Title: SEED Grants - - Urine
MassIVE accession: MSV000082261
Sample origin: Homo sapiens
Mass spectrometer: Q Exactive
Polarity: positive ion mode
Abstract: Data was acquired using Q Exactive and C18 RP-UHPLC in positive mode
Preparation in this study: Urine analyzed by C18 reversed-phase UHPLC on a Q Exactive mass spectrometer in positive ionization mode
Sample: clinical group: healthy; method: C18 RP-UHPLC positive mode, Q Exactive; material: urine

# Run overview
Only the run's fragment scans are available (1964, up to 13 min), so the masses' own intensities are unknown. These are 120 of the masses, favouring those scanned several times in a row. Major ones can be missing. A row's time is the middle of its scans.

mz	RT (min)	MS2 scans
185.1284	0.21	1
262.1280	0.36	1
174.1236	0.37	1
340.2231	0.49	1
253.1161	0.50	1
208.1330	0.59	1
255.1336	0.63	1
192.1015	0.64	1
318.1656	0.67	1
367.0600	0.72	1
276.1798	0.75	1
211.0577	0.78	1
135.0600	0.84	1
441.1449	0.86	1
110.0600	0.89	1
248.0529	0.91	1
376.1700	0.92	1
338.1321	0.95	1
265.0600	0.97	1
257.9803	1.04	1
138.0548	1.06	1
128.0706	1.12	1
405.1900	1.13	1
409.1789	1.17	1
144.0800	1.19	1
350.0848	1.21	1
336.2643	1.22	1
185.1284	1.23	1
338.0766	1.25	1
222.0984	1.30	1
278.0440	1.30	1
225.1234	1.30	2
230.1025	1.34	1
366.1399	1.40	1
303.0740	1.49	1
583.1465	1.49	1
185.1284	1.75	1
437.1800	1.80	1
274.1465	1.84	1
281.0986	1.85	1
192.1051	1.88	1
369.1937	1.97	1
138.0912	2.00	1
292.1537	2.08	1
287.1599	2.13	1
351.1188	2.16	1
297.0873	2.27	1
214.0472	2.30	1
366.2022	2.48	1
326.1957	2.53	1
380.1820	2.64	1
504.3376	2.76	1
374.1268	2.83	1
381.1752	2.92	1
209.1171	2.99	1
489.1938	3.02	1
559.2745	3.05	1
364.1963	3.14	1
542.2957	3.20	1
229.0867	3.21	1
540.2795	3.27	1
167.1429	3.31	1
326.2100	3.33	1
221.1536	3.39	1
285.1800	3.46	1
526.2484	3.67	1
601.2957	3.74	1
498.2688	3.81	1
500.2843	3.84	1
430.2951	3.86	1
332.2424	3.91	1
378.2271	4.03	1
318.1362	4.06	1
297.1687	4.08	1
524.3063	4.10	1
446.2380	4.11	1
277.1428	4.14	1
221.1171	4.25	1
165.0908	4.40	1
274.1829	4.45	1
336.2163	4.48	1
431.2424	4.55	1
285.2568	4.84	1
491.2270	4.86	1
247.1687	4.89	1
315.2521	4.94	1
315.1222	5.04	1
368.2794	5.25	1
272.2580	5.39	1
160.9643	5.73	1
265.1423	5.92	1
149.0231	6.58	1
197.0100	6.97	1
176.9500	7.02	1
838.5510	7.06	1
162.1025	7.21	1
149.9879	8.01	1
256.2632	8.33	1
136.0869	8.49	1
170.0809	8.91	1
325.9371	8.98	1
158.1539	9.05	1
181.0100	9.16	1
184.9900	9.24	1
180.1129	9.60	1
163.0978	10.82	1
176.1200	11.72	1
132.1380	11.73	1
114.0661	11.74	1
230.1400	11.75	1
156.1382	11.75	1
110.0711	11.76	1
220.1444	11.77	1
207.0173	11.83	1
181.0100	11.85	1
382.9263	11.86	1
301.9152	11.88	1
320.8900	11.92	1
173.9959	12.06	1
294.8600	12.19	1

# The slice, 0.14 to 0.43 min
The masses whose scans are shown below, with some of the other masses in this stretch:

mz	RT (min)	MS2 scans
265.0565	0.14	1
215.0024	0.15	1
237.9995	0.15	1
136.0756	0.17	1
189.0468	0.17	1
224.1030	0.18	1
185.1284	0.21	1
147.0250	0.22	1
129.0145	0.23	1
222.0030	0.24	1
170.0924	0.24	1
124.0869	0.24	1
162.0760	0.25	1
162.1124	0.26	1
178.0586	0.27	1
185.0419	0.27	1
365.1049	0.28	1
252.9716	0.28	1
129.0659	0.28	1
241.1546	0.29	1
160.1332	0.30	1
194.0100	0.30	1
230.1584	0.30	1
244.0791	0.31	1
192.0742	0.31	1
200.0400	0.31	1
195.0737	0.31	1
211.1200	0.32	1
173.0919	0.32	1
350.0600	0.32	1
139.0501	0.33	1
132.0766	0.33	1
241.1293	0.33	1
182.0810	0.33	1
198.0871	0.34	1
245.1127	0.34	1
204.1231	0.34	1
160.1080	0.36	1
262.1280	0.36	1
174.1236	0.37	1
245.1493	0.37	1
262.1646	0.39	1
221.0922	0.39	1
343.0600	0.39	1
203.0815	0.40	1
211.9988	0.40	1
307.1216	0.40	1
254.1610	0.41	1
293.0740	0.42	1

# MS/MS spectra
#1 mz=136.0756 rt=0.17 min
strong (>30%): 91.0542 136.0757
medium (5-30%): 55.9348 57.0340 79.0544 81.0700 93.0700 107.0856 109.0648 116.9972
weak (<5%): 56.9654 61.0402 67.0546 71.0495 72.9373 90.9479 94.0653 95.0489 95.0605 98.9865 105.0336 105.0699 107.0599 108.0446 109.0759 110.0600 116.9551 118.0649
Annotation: Ion formula C8H10NO+; adduct and structure open.
Assigned peaks: 57.0340 = C3H5O+; 79.0544 = C6H7+; 81.0700 = C6H9+; 91.0542 = C7H7+; 93.0700 = C7H9+; 109.0648 = C7H9O+; 118.0649 = C8H8N+; 136.0757 = precursor

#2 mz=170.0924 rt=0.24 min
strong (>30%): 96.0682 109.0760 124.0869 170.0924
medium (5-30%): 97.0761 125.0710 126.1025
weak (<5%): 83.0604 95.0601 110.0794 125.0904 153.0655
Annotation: Ion formula C7H12N3O2+; adduct and structure open. Class: Carboxylic acids and derivatives. Possibly formed in the source.
Assigned peaks: 83.0604 = C4H7N2+; 97.0761 = C5H9N2+; 109.0760 = C6H9N2+; 124.0869 = C6H10N3+; 125.0710 = C6H9N2O+; 126.1025 = C6H12N3+; 170.0924 = precursor

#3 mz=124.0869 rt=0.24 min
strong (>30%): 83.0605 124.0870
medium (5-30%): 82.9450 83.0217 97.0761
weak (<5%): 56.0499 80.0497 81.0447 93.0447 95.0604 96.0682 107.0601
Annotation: Ion formula C6H10N3+; adduct and structure open.
Assigned peaks: 56.0499 = C3H6N+; 83.0605 = C4H7N2+; 95.0604 = C5H7N2+; 97.0761 = C5H9N2+; 124.0870 = precursor

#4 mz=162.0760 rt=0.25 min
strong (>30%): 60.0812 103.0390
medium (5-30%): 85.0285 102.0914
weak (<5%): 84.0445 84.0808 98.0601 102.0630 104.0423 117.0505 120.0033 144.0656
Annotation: Ion formula C6H12NO4+; adduct and structure open.
Assigned peaks: 60.0812 = C3H10N+; 85.0285 = C4H5O2+; 103.0390 = C4H7O3+

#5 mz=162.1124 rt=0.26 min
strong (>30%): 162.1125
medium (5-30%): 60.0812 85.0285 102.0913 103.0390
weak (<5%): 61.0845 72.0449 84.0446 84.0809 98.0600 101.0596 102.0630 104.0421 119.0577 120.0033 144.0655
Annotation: Ion formula C7H16NO3+; adduct and structure open.
Assigned peaks: 60.0812 = C3H10N+; 85.0285 = C4H5O2+; 102.0913 = C5H12NO+; 103.0390 = C4H7O3+; 162.1125 = precursor

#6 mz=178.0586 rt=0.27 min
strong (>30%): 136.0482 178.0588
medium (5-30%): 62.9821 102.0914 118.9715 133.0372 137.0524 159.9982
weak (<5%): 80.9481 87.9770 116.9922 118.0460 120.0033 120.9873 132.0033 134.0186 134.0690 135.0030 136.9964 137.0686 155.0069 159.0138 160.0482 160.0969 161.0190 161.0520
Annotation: Likely histidine, NC(Cc1c[nH]cn1)C(=O)O (C6H9N3O2, [M+Na]+). Class: Carboxylic acids and derivatives.
Chance of each structure for C6H9N3O2 [M+Na]+: histidine, NC(Cc1c[nH]cn1)C(=O)O (0.79); NC(Cc1cn2n1C2)C(=O)O (0.03); none of these (0.18)
Assigned peaks: 133.0372 = C5H6N2NaO+; 136.0482 = C4H7N3NaO+; 178.0588 = precursor

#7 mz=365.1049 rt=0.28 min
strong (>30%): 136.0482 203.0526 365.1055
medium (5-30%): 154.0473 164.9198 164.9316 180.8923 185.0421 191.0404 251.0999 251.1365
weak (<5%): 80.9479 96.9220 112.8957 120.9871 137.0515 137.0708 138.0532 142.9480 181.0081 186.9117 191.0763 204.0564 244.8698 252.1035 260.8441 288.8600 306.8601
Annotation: Likely formula C12H22O11 ([M+Na]+, ion C12H22NaO11+).

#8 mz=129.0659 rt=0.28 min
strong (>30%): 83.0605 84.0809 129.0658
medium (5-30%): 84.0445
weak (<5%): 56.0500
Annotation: Ion formula C5H9N2O2+; adduct and structure open. Class: Carboxylic acids and derivatives.
Assigned peaks: 83.0605 = C4H7N2+; 84.0445 = C4H6NO+; 129.0658 = precursor

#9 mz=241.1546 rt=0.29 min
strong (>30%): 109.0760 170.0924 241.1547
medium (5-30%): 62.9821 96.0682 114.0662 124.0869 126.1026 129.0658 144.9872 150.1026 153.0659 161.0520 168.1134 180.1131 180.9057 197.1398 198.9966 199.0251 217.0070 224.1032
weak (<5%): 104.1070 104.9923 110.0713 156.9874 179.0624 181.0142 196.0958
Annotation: Ion formula probably C12H21N2O3+. The call may need more than this one scan.

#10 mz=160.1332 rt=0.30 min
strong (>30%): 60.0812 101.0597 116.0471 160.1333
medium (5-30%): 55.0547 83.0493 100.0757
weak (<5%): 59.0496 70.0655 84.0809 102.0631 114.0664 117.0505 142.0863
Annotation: Ion formula C8H18NO2+; adduct and structure open.
Assigned peaks: 55.0547 = C4H7+; 60.0812 = C3H10N+; 83.0493 = C5H7O+; 100.0757 = C5H10NO+; 101.0597 = C5H9O2+; 160.1333 = precursor

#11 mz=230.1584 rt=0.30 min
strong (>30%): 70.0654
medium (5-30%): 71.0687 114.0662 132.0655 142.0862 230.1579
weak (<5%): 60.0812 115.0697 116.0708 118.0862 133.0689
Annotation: Ion formula C11H21N2O3+; adduct and structure open. The selected precursor is its M+1 isotope peak.

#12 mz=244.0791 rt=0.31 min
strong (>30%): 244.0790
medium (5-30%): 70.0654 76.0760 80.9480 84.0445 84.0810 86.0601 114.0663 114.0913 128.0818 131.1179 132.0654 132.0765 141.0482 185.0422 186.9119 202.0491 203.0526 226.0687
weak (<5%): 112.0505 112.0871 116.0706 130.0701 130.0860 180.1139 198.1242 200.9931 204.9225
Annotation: Likely formula C8H15NO6 ([M+Na]+, ion C8H15NNaO6+).

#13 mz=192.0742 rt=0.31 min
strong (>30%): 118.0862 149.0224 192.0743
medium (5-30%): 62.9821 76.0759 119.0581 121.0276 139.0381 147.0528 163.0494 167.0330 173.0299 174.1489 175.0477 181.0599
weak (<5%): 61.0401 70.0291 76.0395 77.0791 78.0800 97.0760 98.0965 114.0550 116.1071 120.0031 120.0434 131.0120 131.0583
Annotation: Ion formula C7H11N3NaO2+; adduct and structure open.

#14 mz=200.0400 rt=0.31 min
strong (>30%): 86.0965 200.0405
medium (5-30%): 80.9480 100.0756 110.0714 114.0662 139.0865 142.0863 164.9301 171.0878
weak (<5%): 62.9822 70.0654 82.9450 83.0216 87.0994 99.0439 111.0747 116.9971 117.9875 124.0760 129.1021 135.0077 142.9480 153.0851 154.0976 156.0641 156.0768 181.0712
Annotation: Elutes with scan 6, and together they fit one molecule, C6H9N3O2, as [M+Na]+ there and [M+2Na-H]+ here. Going by this scan only: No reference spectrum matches. Formula: undetermined.

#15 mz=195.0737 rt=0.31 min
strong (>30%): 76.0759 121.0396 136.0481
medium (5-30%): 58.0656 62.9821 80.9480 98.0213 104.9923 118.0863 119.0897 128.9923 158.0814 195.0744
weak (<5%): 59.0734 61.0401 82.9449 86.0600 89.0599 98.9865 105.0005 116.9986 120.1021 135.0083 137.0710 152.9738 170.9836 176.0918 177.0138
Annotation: Likely formula C7H12N2O3 ([M+Na]+, ion C7H12N2NaO3+).
Assigned peaks: 58.0656 = C3H8N+; 76.0759 = C3H10NO+; 98.0213 = C2H5NNaO2+; 118.0863 = C5H12NO2+; 121.0396 = C6H5N2O+; 158.0814 = C7H12NO3+; 195.0744 = precursor

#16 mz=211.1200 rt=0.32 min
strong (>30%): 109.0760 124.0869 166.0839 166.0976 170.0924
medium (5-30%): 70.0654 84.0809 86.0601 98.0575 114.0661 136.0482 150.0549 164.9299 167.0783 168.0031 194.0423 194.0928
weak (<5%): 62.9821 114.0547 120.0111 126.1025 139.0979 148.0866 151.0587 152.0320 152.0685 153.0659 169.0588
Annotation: Ion formula probably C9H15N4O2+.
Assigned peaks: 70.0654 = C4H8N+; 84.0809 = C5H10N+; 86.0601 = C4H8NO+; 109.0760 = C6H9N2+; 114.0547 = C5H8NO2+; 114.0661 = C4H8N3O+; 124.0869 = C6H10N3+; 150.0549 = C8H8NO2+; 153.0659 = C7H9N2O2+; 166.0839 = C7H10N4O+•; 166.0976 = C8H12N3O+; 170.0924 = C7H12N3O2+; 194.0928 = C9H12N3O2+

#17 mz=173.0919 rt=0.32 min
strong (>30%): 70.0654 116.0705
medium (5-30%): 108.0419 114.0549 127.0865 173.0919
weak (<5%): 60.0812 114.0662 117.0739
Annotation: Appears at about the same time as scan 15, and together they fit one molecule, C7H12N2O3, as [M+Na]+ there and [M+H]+ here. [M+H]+ of C7H12N2O3; probably Glycyl-L-proline, NCC(=O)N1CCCC1C(=O)O or a near isomer. Class: Carboxylic acids and derivatives.
Assigned peaks: 70.0654 = C4H8N+; 114.0549 = C5H8NO2+; 116.0705 = C5H10NO2+; 127.0865 = C6H11N2O+; 173.0919 = precursor

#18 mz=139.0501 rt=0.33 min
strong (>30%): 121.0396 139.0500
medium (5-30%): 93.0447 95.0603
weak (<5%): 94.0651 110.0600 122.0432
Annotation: [M+H]+ of Urocanic acid (C6H6N2O2); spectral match. c1[nH]cnc1C=CC(=O)O. (Organoheterocyclic compounds > Azoles).
Assigned peaks: 93.0447 = C5H5N2+; 95.0603 = C5H7N2+; 121.0396 = C6H5N2O+; 139.0500 = precursor

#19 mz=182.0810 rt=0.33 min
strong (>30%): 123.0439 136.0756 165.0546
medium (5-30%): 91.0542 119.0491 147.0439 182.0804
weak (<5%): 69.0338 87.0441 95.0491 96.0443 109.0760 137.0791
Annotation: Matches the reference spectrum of Tyrosine. Formula C9H11NO3, ion [M+H]+, structure NC(Cc1ccc(O)cc1)C(=O)O. Belongs to Carboxylic acids and derivatives.
Assigned peaks: 91.0542 = C7H7+; 95.0491 = C6H7O+; 119.0491 = C8H7O+; 123.0439 = C7H7O2+; 136.0756 = C8H10NO+; 147.0439 = C9H7O2+; 165.0546 = C9H9O3+; 182.0804 = precursor

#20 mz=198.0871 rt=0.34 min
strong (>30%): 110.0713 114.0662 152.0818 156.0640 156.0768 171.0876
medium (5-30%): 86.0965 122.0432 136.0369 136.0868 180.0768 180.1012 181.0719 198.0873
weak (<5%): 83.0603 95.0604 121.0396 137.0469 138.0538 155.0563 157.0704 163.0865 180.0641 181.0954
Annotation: Putatively N-Acetylhistidine (C8H11N3O3, [M+H]+): CC(=O)NC(Cc1c[nH]cn1)C(=O)O No standard was run, so an isomer is possible. Class: Organic acids and derivatives > Carboxylic acids and derivatives.
Assigned peaks: 83.0603 = C4H7N2+ (*Cc1c[nH]cn1); 86.0965 = C5H12N+; 95.0604 = C5H7N2+; 110.0713 = C5H8N3+ histidine immonium; 114.0662 = C4H8N3O+; 121.0396 = C6H5N2O+; 136.0868 = C7H10N3+; 152.0818 = C7H10N3O+; 156.0768 = C6H10N3O2+; 180.0768 = C8H10N3O2+; 198.0873 = precursor

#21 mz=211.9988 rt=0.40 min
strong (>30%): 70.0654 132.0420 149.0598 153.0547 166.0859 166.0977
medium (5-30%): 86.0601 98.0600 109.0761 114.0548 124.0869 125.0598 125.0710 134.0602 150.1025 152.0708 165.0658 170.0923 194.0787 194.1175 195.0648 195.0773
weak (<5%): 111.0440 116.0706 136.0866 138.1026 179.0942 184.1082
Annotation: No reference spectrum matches. Formula: undetermined. Losses from the precursor: SO3 to 132.0420.

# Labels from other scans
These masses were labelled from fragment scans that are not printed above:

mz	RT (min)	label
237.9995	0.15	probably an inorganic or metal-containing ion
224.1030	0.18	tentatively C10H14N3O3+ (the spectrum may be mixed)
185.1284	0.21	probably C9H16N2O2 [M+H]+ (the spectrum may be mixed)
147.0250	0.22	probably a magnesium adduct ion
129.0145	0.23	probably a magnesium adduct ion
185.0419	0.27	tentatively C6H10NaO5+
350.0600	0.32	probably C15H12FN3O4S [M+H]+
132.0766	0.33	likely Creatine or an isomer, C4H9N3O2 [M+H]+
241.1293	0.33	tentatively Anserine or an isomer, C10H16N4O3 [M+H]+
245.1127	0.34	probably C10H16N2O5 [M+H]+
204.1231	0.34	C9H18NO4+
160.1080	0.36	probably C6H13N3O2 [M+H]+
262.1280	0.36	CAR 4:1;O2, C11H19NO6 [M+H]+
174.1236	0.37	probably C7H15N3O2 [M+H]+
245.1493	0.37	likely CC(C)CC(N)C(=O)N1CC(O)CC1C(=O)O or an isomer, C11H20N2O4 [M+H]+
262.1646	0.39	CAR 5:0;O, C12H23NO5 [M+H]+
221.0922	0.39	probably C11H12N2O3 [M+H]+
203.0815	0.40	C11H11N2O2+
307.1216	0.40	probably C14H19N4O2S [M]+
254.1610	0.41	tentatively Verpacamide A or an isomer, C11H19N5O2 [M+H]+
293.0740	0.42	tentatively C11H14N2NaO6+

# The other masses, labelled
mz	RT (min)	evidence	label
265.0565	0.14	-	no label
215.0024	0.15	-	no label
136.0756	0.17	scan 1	C8H10NO+
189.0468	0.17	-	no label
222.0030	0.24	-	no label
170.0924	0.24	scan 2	C7H12N3O2+
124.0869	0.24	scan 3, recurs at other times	C6H10N3+ (perhaps background, or a peak's tail)
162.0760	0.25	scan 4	C6H12NO4+
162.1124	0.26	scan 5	C7H16NO3+
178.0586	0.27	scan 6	likely histidine, C6H9N3O2 [M+Na]+
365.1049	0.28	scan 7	probably C12H22O11 [M+Na]+
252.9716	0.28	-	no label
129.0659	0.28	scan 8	C5H9N2O2+
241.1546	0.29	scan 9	tentatively C12H21N2O3+
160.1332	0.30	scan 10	C8H18NO2+
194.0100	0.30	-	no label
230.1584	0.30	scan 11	perhaps an isotope peak of C11H21N2O3+
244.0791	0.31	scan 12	probably C8H15NO6 [M+Na]+
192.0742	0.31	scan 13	probably C7H11N3NaO2+
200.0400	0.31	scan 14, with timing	probably [M+2Na-H]+ of the molecule that gives 178.0586 (likely histidine)
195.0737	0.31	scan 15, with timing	probably [M+Na]+ of the molecule that gives 173.0919 (likely Glycyl-L-proline or an isomer)
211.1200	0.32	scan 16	tentatively C9H15N4O2+
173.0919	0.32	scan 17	likely Glycyl-L-proline or an isomer, C7H12N2O3 [M+H]+
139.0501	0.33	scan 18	putatively Urocanic acid, C6H6N2O2 [M+H]+
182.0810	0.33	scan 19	putatively Tyrosine, C9H11NO3 [M+H]+
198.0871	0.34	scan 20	putatively N-Acetylhistidine, C8H11N3O3 [M+H]+
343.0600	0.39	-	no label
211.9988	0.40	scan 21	no label

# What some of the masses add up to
- At 0.27 min, 2 masses probably come from one molecule, likely histidine (C6H9N3O2): 178.0586 [M+Na]+ and 200.0400 [M+2Na-H]+.
- At 0.32 min, 2 masses probably come from one molecule, likely Glycyl-L-proline or an isomer (C7H12N2O3): 173.0919 [M+H]+ and 195.0737 [M+Na]+.